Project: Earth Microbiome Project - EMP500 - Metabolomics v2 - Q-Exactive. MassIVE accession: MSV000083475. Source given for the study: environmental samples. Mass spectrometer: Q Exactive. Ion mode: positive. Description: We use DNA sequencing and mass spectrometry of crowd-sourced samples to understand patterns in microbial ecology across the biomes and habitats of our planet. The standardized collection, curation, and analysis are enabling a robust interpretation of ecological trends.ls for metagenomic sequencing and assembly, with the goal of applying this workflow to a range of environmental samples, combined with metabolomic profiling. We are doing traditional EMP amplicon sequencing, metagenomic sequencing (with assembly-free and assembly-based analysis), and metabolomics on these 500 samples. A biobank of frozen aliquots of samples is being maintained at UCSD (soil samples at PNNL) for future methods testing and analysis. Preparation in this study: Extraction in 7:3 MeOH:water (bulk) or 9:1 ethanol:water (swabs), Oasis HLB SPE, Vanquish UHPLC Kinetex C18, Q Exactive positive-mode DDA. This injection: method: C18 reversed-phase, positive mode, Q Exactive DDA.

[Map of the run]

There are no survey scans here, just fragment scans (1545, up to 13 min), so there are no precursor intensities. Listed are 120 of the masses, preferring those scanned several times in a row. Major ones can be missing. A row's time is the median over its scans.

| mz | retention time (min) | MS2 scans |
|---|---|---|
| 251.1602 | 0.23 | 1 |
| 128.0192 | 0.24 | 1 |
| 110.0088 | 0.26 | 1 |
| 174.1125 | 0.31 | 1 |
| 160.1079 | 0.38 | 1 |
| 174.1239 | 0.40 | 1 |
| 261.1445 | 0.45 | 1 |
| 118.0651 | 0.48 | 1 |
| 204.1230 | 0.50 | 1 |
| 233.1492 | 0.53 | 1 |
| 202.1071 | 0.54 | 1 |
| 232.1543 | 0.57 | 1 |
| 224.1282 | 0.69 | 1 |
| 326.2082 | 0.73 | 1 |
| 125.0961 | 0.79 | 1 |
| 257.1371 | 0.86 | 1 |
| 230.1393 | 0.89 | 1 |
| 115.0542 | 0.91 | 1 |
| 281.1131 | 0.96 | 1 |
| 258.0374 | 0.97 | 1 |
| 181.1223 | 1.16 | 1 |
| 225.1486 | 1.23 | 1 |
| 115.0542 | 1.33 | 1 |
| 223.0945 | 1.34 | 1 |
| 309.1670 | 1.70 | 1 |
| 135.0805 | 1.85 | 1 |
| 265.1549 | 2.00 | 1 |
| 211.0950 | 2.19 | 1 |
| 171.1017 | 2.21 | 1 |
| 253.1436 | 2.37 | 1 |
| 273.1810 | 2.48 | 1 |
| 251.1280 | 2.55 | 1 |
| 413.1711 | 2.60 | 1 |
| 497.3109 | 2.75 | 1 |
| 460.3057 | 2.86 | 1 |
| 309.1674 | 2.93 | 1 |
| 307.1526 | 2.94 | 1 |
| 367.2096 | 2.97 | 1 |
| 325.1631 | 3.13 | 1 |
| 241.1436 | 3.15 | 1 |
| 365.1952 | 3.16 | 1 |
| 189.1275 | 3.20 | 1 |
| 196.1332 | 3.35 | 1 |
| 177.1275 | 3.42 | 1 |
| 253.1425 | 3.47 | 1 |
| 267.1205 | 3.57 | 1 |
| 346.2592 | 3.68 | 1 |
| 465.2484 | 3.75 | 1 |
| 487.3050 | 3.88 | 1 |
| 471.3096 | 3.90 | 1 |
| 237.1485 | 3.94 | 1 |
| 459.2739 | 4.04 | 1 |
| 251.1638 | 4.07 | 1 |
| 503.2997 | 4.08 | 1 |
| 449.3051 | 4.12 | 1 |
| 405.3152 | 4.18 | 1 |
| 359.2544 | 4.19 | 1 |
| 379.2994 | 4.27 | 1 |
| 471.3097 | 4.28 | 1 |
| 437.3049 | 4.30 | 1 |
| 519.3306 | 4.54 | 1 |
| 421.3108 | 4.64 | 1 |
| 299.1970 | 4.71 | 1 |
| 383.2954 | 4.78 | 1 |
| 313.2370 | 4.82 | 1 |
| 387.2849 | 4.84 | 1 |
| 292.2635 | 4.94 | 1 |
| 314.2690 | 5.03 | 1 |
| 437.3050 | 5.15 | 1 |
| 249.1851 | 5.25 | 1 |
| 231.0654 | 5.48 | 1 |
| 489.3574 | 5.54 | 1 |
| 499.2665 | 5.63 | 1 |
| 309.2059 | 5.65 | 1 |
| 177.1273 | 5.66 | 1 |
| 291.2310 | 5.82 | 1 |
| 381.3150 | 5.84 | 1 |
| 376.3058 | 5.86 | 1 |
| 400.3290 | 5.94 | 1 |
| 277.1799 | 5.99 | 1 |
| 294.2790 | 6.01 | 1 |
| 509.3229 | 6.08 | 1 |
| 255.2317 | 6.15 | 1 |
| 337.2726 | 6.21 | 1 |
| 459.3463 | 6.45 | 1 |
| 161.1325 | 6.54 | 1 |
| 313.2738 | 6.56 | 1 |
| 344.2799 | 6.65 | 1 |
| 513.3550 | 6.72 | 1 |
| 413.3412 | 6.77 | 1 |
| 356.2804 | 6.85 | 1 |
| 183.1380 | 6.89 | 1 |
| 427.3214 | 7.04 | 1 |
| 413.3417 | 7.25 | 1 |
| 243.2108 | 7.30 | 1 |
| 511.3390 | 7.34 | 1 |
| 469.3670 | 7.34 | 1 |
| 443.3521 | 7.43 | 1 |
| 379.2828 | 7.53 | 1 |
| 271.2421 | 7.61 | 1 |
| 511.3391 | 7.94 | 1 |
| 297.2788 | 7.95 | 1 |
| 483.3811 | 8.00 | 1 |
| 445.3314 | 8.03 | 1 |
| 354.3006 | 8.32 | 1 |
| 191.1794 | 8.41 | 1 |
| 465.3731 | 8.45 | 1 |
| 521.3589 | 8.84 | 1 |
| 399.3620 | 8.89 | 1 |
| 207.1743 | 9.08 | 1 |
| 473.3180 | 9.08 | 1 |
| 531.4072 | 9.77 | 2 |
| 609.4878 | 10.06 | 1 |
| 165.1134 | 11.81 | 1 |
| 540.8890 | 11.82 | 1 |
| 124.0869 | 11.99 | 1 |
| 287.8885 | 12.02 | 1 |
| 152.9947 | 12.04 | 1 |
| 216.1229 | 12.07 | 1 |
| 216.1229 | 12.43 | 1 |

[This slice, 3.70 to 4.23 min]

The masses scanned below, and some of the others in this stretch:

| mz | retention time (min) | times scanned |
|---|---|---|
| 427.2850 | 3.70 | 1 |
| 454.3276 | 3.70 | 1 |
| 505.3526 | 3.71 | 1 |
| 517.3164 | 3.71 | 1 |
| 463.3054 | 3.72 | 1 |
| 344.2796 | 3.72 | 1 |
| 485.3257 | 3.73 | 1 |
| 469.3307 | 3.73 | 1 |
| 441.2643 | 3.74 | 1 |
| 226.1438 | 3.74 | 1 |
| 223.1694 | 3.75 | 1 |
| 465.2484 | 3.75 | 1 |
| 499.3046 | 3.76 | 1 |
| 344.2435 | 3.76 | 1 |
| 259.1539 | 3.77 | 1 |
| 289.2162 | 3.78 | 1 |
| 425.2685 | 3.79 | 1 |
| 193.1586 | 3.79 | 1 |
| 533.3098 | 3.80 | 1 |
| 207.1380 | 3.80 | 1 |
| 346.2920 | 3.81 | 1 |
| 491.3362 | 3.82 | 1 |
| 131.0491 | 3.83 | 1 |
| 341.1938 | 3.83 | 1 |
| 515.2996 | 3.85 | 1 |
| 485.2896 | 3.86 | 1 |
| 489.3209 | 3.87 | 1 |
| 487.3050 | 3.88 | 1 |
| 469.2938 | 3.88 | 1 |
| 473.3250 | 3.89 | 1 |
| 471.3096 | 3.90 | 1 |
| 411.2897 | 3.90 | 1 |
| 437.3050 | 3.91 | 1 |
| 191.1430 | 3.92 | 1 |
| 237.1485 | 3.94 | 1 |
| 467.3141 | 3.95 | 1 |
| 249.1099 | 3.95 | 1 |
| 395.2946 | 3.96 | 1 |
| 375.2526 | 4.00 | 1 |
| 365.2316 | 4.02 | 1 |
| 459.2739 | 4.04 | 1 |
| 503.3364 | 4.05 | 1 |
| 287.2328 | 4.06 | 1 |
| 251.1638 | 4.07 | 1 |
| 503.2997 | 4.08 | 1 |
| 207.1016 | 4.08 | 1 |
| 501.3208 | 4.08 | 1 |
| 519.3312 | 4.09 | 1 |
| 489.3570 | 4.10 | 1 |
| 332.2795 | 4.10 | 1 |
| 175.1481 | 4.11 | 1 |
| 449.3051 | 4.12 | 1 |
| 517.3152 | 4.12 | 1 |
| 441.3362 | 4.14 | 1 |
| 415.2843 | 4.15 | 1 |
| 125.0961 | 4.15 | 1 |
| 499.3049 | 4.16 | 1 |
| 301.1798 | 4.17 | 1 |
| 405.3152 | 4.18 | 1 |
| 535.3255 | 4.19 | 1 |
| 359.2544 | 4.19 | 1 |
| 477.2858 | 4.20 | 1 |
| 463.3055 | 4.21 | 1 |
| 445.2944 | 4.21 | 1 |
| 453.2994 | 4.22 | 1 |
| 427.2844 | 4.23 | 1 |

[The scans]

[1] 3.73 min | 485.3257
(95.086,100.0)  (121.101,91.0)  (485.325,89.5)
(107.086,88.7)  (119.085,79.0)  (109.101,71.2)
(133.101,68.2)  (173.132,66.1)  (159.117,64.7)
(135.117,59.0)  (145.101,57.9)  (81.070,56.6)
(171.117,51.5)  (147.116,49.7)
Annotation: Ion formula C30H45O5+; adduct and structure open. Class: Prenol lipids.
Peak assignments: m/z 81.070 C6H9+; m/z 95.086 C7H11+; m/z 107.086 C8H11+; m/z 109.101 C8H13+; m/z 119.085 C9H11+; m/z 171.117 C13H15+; m/z 485.325 C30H45O5+ precursor

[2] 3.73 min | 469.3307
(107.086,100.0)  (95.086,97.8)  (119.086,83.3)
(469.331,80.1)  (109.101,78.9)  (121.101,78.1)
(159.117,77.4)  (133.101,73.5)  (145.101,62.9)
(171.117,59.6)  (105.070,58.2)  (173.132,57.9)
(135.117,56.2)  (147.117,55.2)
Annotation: Tentative composition C30H45O4+. A better scan would help confirm this.
Peak assignments: m/z 95.086 C7H11+; m/z 105.070 C8H9+; m/z 107.086 C8H11+; m/z 109.101 C8H13+; m/z 119.086 C9H11+; m/z 171.117 C13H15+; m/z 469.331 C30H45O4+ precursor

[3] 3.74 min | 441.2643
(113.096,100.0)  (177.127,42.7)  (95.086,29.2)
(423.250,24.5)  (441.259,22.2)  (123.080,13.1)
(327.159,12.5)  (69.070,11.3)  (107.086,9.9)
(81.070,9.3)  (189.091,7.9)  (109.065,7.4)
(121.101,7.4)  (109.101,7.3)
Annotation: Tentative composition C27H37O5+.
Peak assignments: m/z 69.070 C5H9+; m/z 81.070 C6H9+; m/z 95.086 C7H11+; m/z 107.086 C8H11+; m/z 109.065 C7H9O+; m/z 109.101 C8H13+; m/z 113.096 C7H13O+; m/z 123.080 C8H11O+; m/z 177.127 C12H17O+; m/z 189.091 C12H13O2+; m/z 327.159 C20H23O4+; m/z 441.259 C27H37O5+ precursor

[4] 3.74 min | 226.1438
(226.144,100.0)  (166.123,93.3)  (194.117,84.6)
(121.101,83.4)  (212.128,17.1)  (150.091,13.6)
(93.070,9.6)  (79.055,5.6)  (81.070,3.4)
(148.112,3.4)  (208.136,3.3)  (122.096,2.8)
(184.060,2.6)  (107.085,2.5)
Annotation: Likely formula C12H19NO3 ([M+H]+, ion C12H20NO3+).
Peak assignments: m/z 79.055 C6H7+; m/z 93.070 C7H9+; m/z 150.091 C9H12NO+; m/z 166.123 C10H16NO+; m/z 194.117 C11H16NO2+; m/z 212.128 C11H18NO3+; m/z 226.144 C12H20NO3+ precursor

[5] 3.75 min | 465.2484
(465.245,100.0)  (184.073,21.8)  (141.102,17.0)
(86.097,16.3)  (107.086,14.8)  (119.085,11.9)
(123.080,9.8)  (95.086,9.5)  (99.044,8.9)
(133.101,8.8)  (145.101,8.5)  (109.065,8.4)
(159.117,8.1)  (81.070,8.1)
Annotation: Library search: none. Candidate ion formulas, none certain: C26H33N4O4+, score 0.09. Low-mass fragments fit 141.102 C7H13N2O+, 123.080 C8H11O+, 119.085 C9H11+, 109.065 C7H9O+, 107.086 C8H11+, 99.044 C5H7O2+, 95.086 C7H11+, 86.097 C5H12N+, 81.070 C6H9+.

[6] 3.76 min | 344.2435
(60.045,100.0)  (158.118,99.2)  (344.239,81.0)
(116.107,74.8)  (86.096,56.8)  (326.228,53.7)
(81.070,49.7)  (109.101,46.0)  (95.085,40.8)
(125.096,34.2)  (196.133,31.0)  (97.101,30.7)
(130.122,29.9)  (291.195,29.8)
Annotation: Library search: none. Candidate ion formulas, none certain: C18H34NO5+, score 0.87. Under C18H34NO5+: assigned product ions: 291.195 C18H27O3+, 196.133 C11H18NO2+, 158.118 C8H16NO2+, 130.122 C7H16NO+, 125.096 C8H13O+, 116.107 C6H14NO+, 109.101 C8H13+, 97.101 C7H13+, 95.085 C7H11+, 86.096 C5H12N+, 81.070 C6H9+, 60.045 C2H6NO+.

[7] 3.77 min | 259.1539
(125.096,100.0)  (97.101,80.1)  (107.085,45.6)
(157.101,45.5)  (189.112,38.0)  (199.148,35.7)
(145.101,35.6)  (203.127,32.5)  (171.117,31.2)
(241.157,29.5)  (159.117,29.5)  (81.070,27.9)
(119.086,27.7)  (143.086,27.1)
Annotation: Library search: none. Formula: undetermined. Mass differences fit C6H10O5 to 97.101. Low-mass fragments fit 125.096 C8H13O+, 107.085 C8H11+, 97.101 C7H13+, 81.070 C6H9+.

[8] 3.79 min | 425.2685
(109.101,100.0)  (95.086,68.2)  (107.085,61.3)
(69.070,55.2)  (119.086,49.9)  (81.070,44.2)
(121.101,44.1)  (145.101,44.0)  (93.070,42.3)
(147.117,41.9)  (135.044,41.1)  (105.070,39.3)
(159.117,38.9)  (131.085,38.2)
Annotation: Formula only (level 4): C27H36O4, [M+H]+.
Peak assignments: m/z 69.070 C5H9+; m/z 81.070 C6H9+; m/z 93.070 C7H9+; m/z 95.086 C7H11+; m/z 105.070 C8H9+; m/z 107.085 C8H11+; m/z 109.101 C8H13+; m/z 119.086 C9H11+; m/z 135.044 C8H7O2+

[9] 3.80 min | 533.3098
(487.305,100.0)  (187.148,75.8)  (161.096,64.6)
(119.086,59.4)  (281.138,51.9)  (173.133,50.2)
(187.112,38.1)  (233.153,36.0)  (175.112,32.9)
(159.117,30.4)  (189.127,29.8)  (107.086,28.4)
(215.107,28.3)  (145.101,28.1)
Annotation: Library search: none. Candidate ion formulas, none certain: C30H45O8+, score 0.52. Under C30H45O8+: fragment formulas: 487.305 C29H43O6+, 281.138 C15H21O5+, 233.153 C15H21O2+, 215.107 C14H15O2+, 189.127 C13H17O+, 187.148 C14H19+, 187.112 C13H15O+, 175.112 C12H15O+, 161.096 C11H13O+, 119.086 C9H11+, 107.086 C8H11+. Mass differences fit CH2O2 to 487.305.

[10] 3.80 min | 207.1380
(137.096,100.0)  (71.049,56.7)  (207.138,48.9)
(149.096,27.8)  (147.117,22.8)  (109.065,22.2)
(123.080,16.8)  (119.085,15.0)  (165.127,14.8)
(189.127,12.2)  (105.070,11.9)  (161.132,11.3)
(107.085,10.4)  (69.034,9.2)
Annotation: Ion formula C13H19O2+; adduct and structure open.
Ranked candidates for C13H18O2 [M+H]+: 4-Oxo-b-ionone, CC(=O)C=CC1=C(C)C(=O)CCC1(C)C: 0.11; 3,5,5-trimethyl-4-(3-oxobutylidene)cyclohex-2-en-1-one, CC(=O)CC=C1C(C)=CC(=O)CC1(C)C: 0.03; other: 0.86
Peak assignments: m/z 69.034 C4H5O+; m/z 71.049 C4H7O+; m/z 105.070 C8H9+; m/z 107.085 C8H11+; m/z 109.065 C7H9O+; m/z 119.085 C9H11+; m/z 123.080 C8H11O+; m/z 137.096 C9H13O+; m/z 149.096 C10H13O+; m/z 165.127 C11H17O+; m/z 189.127 C13H17O+; m/z 207.138 C13H19O2+ precursor

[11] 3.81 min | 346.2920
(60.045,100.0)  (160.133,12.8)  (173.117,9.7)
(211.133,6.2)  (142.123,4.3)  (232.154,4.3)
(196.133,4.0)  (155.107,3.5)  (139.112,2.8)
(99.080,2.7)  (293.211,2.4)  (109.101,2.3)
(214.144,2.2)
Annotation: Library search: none. Formula: undetermined. Low-mass fragments fit 60.045 C2H6NO+.

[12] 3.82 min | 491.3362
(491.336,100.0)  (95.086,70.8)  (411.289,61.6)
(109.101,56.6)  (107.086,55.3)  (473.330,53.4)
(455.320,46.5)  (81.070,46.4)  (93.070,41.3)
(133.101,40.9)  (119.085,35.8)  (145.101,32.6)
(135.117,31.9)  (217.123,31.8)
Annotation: Ion formula C29H47O6+; adduct and structure open. Another ion of the same compound would help confirm this.
Peak assignments: m/z 81.070 C6H9+; m/z 93.070 C7H9+; m/z 95.086 C7H11+; m/z 107.086 C8H11+; m/z 109.101 C8H13+; m/z 119.085 C9H11+; m/z 217.123 C14H17O2+; m/z 411.289 C27H39O3+; m/z 491.336 C29H47O6+ precursor

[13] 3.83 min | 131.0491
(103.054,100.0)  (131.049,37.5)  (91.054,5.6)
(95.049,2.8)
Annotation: Ion formula C9H7O+; adduct and structure open.
Peak assignments: m/z 103.054 C8H7+; m/z 131.049 C9H7O+ precursor

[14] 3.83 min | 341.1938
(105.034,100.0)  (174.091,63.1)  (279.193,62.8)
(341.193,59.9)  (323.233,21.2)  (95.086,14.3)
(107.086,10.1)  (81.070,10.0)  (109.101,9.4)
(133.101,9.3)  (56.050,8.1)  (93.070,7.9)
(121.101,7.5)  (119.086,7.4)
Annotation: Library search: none. Formula: undetermined. Low-mass fragments fit 119.086 C9H11+, 109.101 C8H13+, 107.086 C8H11+, 95.086 C7H11+, 93.070 C7H9+, 81.070 C6H9+, 56.050 C3H6N+.

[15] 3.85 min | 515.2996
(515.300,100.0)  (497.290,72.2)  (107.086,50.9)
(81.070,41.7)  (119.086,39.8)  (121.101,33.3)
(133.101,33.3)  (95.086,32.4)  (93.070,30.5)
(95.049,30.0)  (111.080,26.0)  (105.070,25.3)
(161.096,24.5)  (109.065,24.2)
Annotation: Ion formula C30H43O7+; adduct and structure open.
Peak assignments: m/z 81.070 C6H9+; m/z 93.070 C7H9+; m/z 95.049 C6H7O+; m/z 95.086 C7H11+; m/z 105.070 C8H9+; m/z 107.086 C8H11+; m/z 109.065 C7H9O+; m/z 111.080 C7H11O+; m/z 119.086 C9H11+; m/z 161.096 C11H13O+; m/z 497.290 C30H41O6+; m/z 515.300 C30H43O7+ precursor

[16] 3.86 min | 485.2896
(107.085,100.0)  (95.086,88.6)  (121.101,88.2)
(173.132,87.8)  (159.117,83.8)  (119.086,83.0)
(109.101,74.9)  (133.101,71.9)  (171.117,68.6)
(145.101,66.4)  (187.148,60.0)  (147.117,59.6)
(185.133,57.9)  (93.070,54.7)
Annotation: Ion formula C29H41O6+; adduct and structure open.
Peak assignments: m/z 93.070 C7H9+; m/z 95.086 C7H11+; m/z 107.085 C8H11+; m/z 109.101 C8H13+; m/z 119.086 C9H11+; m/z 171.117 C13H15+; m/z 185.133 C14H17+; m/z 187.148 C14H19+

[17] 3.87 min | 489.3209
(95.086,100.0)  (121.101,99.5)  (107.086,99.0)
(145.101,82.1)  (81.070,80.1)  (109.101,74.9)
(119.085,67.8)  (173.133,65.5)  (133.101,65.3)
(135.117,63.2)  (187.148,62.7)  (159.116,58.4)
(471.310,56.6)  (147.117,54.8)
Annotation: Tentative composition C27H46NaO6+.
Peak assignments: m/z 81.070 C6H9+; m/z 95.086 C7H11+; m/z 107.086 C8H11+; m/z 109.101 C8H13+; m/z 119.085 C9H11+; m/z 187.148 C14H19+; m/z 471.310 C27H44NaO5+

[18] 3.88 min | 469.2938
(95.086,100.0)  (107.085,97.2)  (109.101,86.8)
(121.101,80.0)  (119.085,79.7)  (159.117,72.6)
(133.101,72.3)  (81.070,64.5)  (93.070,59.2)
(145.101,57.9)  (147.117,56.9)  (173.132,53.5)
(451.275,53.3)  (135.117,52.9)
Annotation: Tentative composition C29H41O5+.
Peak assignments: m/z 81.070 C6H9+; m/z 93.070 C7H9+; m/z 95.086 C7H11+; m/z 107.085 C8H11+; m/z 109.101 C8H13+; m/z 119.085 C9H11+

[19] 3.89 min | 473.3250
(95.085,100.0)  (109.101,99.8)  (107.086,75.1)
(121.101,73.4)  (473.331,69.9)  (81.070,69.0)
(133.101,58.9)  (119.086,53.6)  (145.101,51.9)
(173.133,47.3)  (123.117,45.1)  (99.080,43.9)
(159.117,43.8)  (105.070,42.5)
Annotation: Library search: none. Candidate ion formulas, none certain: C29H45O5+, score 0.40. Low-mass fragments fit 119.086 C9H11+, 109.101 C8H13+, 107.086 C8H11+, 105.070 C8H9+, 99.080 C6H11O+, 95.085 C7H11+, 81.070 C6H9+.

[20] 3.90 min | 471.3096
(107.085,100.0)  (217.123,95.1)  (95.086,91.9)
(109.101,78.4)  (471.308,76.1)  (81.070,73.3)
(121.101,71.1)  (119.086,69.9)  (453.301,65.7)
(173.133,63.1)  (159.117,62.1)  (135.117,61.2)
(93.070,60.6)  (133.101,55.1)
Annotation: Level 3: related to the [M+H]+ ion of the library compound, CC1(C(=O)O)CCC2(C)CCC3(C)C(=C2C1)CC(=O)C1C2(C)CCC(=O)C(C)(C)C2CCC13C, with +O -CH2 (+1.9793 Da). Ion C29H43O5+, neutral C29H42O5. The link is tentative.
Peak assignments: m/z 81.070 C6H9+; m/z 93.070 C7H9+; m/z 95.086 C7H11+; m/z 107.085 C8H11+; m/z 109.101 C8H13+; m/z 119.086 C9H11+; m/z 217.123 C14H17O2+; m/z 453.301 C29H41O4+; m/z 471.308 C29H43O5+ precursor

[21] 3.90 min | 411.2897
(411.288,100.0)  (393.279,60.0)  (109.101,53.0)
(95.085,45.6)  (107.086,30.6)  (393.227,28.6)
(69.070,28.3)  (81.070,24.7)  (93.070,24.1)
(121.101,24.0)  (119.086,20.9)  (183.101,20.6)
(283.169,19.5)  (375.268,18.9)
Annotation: Ion formula C27H39O3+; adduct and structure open.
Peak assignments: m/z 69.070 C5H9+; m/z 81.070 C6H9+; m/z 93.070 C7H9+; m/z 95.085 C7H11+; m/z 107.086 C8H11+; m/z 109.101 C8H13+; m/z 119.086 C9H11+; m/z 183.101 C10H15O3+; m/z 283.169 C19H23O2+; m/z 375.268 C27H35O+; m/z 393.279 C27H37O2+; m/z 411.288 C27H39O3+ precursor

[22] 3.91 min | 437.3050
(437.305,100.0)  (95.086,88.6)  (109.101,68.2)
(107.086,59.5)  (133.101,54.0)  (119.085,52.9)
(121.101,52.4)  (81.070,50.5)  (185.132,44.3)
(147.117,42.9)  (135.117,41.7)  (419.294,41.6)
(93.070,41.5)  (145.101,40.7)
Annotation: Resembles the [M+H-H2O]+ spectrum of enoxolone (CC1(C(=O)O)CCC2(C)CCC3(C)C(=CC(=O)C4C5(C)CCC(O)C(C)(C)C5CCC43C)C2C1, m/z 453.3363); the precursor differs by -CH4. That gives C29H41O3+. Treat the relationship as a lead only.
Peak assignments: m/z 81.070 C6H9+; m/z 93.070 C7H9+; m/z 95.086 C7H11+; m/z 107.086 C8H11+; m/z 109.101 C8H13+; m/z 119.085 C9H11+; m/z 185.132 C14H17+; m/z 419.294 C29H39O2+; m/z 437.305 C29H41O3+ precursor

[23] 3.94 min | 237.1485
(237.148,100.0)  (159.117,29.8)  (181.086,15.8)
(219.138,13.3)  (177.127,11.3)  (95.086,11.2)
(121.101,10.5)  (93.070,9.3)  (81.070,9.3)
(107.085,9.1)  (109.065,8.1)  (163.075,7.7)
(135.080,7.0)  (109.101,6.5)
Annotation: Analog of Walleminone (C=C1CC(O)C(O)C(C)C(=O)CC2C1CC2(C)C); mass difference -16.0313, -CH4. That gives C14H20O3 ([M+H]+). The link is tentative.
Peak assignments: m/z 81.070 C6H9+; m/z 93.070 C7H9+; m/z 95.086 C7H11+; m/z 107.085 C8H11+; m/z 109.065 C7H9O+; m/z 109.101 C8H13+; m/z 135.080 C9H11O+; m/z 163.075 C10H11O2+; m/z 177.127 C12H17O+; m/z 181.086 C10H13O3+; m/z 219.138 C14H19O2+; m/z 237.148 C14H21O3+ precursor

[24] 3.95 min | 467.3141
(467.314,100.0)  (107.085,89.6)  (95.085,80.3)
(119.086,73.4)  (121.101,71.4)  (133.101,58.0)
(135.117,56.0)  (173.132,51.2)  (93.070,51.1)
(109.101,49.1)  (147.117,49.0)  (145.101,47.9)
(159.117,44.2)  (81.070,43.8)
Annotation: Level 3: related to the [M+H-H2O]+ ion of enoxolone, CC1(C(=O)O)CCC2(C)CCC3(C)C(=CC(=O)C4C5(C)CCC(O)C(C)(C)C5CCC43C)C2C1, with +O -H2 (+13.9793 Da). Ion formula C30H43O4+. Probably CH2 oxidized to a carbonyl; the site is not known. Treat the relationship as a lead only.
Peak assignments: m/z 81.070 C6H9+; m/z 93.070 C7H9+; m/z 95.085 C7H11+; m/z 107.085 C8H11+; m/z 109.101 C8H13+; m/z 119.086 C9H11+; m/z 467.314 C30H43O4+ precursor

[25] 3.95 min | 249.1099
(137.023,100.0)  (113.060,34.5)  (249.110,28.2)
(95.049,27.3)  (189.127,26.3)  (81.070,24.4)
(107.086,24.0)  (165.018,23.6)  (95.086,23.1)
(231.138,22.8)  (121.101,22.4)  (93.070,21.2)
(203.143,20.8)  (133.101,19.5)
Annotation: Likely formula C12H18O4 ([M+Na]+, ion C12H18NaO4+). A better scan would help confirm this.
Peak assignments: m/z 81.070 C6H9+; m/z 93.070 C7H9+; m/z 95.049 C6H7O+; m/z 95.086 C7H11+; m/z 107.086 C8H11+; m/z 113.060 C6H9O2+; m/z 137.023 C7H5O3+; m/z 249.110 C12H18NaO4+ precursor

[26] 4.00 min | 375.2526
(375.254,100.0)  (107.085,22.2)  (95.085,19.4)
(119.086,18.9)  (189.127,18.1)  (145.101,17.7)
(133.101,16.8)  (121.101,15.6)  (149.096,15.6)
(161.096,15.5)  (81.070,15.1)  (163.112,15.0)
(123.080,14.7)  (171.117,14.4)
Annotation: Likely formula C23H34O4 ([M+H]+, ion C23H35O4+). A better scan would help confirm this.
Ranked candidates for C23H34O4 [M+H]+: CC=C(C)C1C(C=CC=C(C)C(C)=O)C2CC(O)C(C)(O)CC2C2OC21C: 0.08; Calcitroate, C=C1C(=CC=C2CCCC3(C)C2CCC3C(C)CC(=O)O)CC(O)CC1O: 0.04; CC(=CC=CC=CC(C)CC(C)C(=O)CO)CCC1CCC(C)=C(C=O)O1: 0.03; other: 0.85
Peak assignments: m/z 81.070 C6H9+; m/z 95.085 C7H11+; m/z 107.085 C8H11+; m/z 119.086 C9H11+; m/z 123.080 C8H11O+; m/z 149.096 C10H13O+; m/z 161.096 C11H13O+; m/z 163.112 C11H15O+; m/z 171.117 C13H15+; m/z 189.127 C13H17O+; m/z 375.254 C23H35O4+ precursor

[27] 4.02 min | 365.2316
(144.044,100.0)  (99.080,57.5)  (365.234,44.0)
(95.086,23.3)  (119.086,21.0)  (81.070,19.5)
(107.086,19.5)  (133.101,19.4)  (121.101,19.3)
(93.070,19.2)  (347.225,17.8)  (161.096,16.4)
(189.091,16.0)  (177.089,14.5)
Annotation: Tentative composition C21H33O5+.
Peak assignments: m/z 81.070 C6H9+; m/z 93.070 C7H9+; m/z 95.086 C7H11+; m/z 99.080 C6H11O+; m/z 107.086 C8H11+; m/z 119.086 C9H11+; m/z 161.096 C11H13O+; m/z 189.091 C12H13O2+; m/z 365.234 C21H33O5+ precursor

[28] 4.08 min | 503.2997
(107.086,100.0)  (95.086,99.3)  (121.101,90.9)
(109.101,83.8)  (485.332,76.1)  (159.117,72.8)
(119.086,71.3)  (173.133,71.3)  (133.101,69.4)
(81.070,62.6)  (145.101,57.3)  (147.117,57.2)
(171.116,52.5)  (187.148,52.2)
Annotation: Likely formula C27H44O7 ([M+Na]+, ion C27H44NaO7+).
Peak assignments: m/z 81.070 C6H9+; m/z 95.086 C7H11+; m/z 107.086 C8H11+; m/z 109.101 C8H13+; m/z 119.086 C9H11+; m/z 171.116 C13H15+; m/z 187.148 C14H19+

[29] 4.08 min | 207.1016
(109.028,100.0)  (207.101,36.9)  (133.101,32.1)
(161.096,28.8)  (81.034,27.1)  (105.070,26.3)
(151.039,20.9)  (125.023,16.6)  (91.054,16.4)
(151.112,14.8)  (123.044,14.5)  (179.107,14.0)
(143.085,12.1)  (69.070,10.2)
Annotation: Ion formula C12H15O3+; adduct and structure open.
Peak assignments: m/z 69.070 C5H9+; m/z 81.034 C5H5O+; m/z 91.054 C7H7+; m/z 105.070 C8H9+; m/z 109.028 C6H5O2+; m/z 123.044 C7H7O2+; m/z 125.023 C6H5O3+; m/z 143.085 C11H11+; m/z 151.039 C8H7O3+; m/z 151.112 C10H15O+; m/z 161.096 C11H13O+; m/z 179.107 C11H15O2+; m/z 207.101 C12H15O3+ precursor

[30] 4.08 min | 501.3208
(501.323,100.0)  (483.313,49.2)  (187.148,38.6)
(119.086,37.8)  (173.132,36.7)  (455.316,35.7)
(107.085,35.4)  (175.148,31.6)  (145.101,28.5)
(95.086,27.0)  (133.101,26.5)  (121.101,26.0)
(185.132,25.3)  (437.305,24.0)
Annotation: Ion formula C30H45O6+; adduct and structure open.
Peak assignments: m/z 95.086 C7H11+; m/z 107.085 C8H11+; m/z 119.086 C9H11+; m/z 175.148 C13H19+; m/z 185.132 C14H17+; m/z 187.148 C14H19+; m/z 437.305 C29H41O3+; m/z 455.316 C29H43O4+; m/z 501.323 C30H45O6+ precursor

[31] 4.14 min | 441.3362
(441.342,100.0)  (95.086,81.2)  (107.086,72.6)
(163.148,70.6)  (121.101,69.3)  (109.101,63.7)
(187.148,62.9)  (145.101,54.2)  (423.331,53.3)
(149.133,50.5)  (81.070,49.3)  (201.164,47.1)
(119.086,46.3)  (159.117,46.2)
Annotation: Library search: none. Candidate ion formulas, none certain: C29H45O3+, score 0.89. Under C29H45O3+: fragments: 201.164 C15H21+, 187.148 C14H19+, 163.148 C12H19+, 119.086 C9H11+, 109.101 C8H13+, 107.086 C8H11+, 95.086 C7H11+, 81.070 C6H9+.

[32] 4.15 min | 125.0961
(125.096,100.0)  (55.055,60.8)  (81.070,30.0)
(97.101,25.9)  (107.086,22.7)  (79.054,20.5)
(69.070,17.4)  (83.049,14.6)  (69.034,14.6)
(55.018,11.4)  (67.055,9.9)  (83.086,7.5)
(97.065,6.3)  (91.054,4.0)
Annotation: Ion formula C8H13O+; adduct and structure open.
Peak assignments: m/z 55.018 C3H3O+; m/z 55.055 C4H7+; m/z 67.055 C5H7+; m/z 69.034 C4H5O+; m/z 69.070 C5H9+; m/z 79.054 C6H7+; m/z 81.070 C6H9+; m/z 83.049 C5H7O+; m/z 83.086 C6H11+; m/z 91.054 C7H7+; m/z 97.065 C6H9O+; m/z 97.101 C7H13+; m/z 107.086 C8H11+; m/z 125.096 C8H13O+ precursor

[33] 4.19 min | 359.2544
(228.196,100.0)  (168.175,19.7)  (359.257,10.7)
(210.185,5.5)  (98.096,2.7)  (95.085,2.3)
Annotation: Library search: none. Candidate ion formulas, none certain: C18H35N2O5+, score 0.89. Top candidate: [M+H]+ of C18H34N2O5. Under C18H35N2O5+: fragment formulas: 228.196 C13H26NO2+, 210.185 C13H24NO+, 168.175 C11H22N+.

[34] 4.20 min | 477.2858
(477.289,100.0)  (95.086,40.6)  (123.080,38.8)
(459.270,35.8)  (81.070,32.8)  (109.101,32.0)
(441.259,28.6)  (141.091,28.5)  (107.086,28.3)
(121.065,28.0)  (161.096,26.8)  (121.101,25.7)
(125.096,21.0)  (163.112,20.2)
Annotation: Tentative composition C27H42NO4S+. The selected precursor is its M+1 isotope peak.

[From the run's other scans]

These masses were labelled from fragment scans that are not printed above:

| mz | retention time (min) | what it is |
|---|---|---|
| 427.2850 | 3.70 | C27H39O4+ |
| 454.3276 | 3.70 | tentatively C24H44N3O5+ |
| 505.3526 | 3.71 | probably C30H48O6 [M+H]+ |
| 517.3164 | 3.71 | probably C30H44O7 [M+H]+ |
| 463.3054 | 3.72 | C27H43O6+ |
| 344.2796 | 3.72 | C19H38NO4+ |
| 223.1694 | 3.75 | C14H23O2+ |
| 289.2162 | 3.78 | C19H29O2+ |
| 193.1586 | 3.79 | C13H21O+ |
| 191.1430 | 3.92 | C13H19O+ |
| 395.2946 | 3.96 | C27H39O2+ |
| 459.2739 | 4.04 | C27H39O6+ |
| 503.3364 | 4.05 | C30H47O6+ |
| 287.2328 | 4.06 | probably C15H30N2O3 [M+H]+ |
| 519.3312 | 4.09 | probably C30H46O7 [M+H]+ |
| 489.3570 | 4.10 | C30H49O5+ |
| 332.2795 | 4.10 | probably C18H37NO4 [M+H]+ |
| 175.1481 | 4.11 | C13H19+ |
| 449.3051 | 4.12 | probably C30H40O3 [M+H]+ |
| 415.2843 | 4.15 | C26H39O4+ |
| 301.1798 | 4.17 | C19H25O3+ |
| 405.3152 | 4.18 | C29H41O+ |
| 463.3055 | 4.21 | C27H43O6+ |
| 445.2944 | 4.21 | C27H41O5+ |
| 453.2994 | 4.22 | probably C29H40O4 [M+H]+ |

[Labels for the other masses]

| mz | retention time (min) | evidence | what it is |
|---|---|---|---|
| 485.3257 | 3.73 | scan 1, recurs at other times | C30H45O5+ (perhaps background, or a peak's tail) |
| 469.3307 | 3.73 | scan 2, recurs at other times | tentatively C30H45O4+ (perhaps background, or a peak's tail) |
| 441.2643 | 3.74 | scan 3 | tentatively C27H37O5+ |
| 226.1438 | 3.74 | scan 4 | probably C12H19NO3 [M+H]+ |
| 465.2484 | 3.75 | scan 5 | unknown |
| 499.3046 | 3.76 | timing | probably [M+H-H2O]+ of the molecule that gives 517.3164 (C30H44O7) |
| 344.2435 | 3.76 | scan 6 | unknown |
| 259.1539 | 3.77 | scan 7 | unknown |
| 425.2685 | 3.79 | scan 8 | probably C27H36O4 [M+H]+ |
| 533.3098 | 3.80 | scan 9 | unknown |
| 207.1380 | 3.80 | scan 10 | C13H19O2+ |
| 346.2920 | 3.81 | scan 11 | unknown |
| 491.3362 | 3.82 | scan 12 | probably C29H47O6+ |
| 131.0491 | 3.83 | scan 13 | C9H7O+ |
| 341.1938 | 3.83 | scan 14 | unknown |
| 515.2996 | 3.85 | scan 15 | C30H43O7+ |
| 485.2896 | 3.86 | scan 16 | C29H41O6+ |
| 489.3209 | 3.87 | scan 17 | tentatively C27H46NaO6+ |
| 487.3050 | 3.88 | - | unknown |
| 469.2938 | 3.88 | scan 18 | tentatively C29H41O5+ |
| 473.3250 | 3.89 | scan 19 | unknown |
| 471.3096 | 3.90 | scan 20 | probably C29H42O5 [M+H]+ |
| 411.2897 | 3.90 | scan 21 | C27H39O3+ |
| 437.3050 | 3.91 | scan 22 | C29H41O3+ |
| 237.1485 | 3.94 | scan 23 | probably C14H20O3 [M+H]+ |
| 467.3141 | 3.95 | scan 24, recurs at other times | C30H43O4+ (perhaps background, or a peak's tail) |
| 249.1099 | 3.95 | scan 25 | probably C12H18O4 [M+Na]+ |
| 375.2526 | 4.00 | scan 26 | probably C23H34O4 [M+H]+ |
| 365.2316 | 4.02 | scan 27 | tentatively C21H33O5+ |
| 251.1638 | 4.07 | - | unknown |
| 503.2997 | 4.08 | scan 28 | probably C27H44O7 [M+Na]+ |
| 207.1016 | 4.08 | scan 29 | C12H15O3+ |
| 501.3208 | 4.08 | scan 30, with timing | probably [M+H-H2O]+ of the molecule that gives 519.3312 (C30H46O7) |
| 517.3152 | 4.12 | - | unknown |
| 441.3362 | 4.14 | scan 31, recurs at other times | unknown (perhaps background, or a peak's tail) |
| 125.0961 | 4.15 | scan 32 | C8H13O+ |
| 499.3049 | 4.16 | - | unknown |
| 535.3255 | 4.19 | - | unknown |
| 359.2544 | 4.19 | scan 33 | unknown |
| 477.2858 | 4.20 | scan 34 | perhaps an isotope peak of C27H42NO4S+ |
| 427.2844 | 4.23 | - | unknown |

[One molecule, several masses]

- At 3.71 min, 2 masses probably come from one molecule, C30H44O7: 517.3164 [M+H]+ and 499.3046 [M+H-H2O]+.
- At 4.09 min, 2 masses probably come from one molecule, C30H46O7: 519.3312 [M+H]+ and 501.3208 [M+H-H2O]+.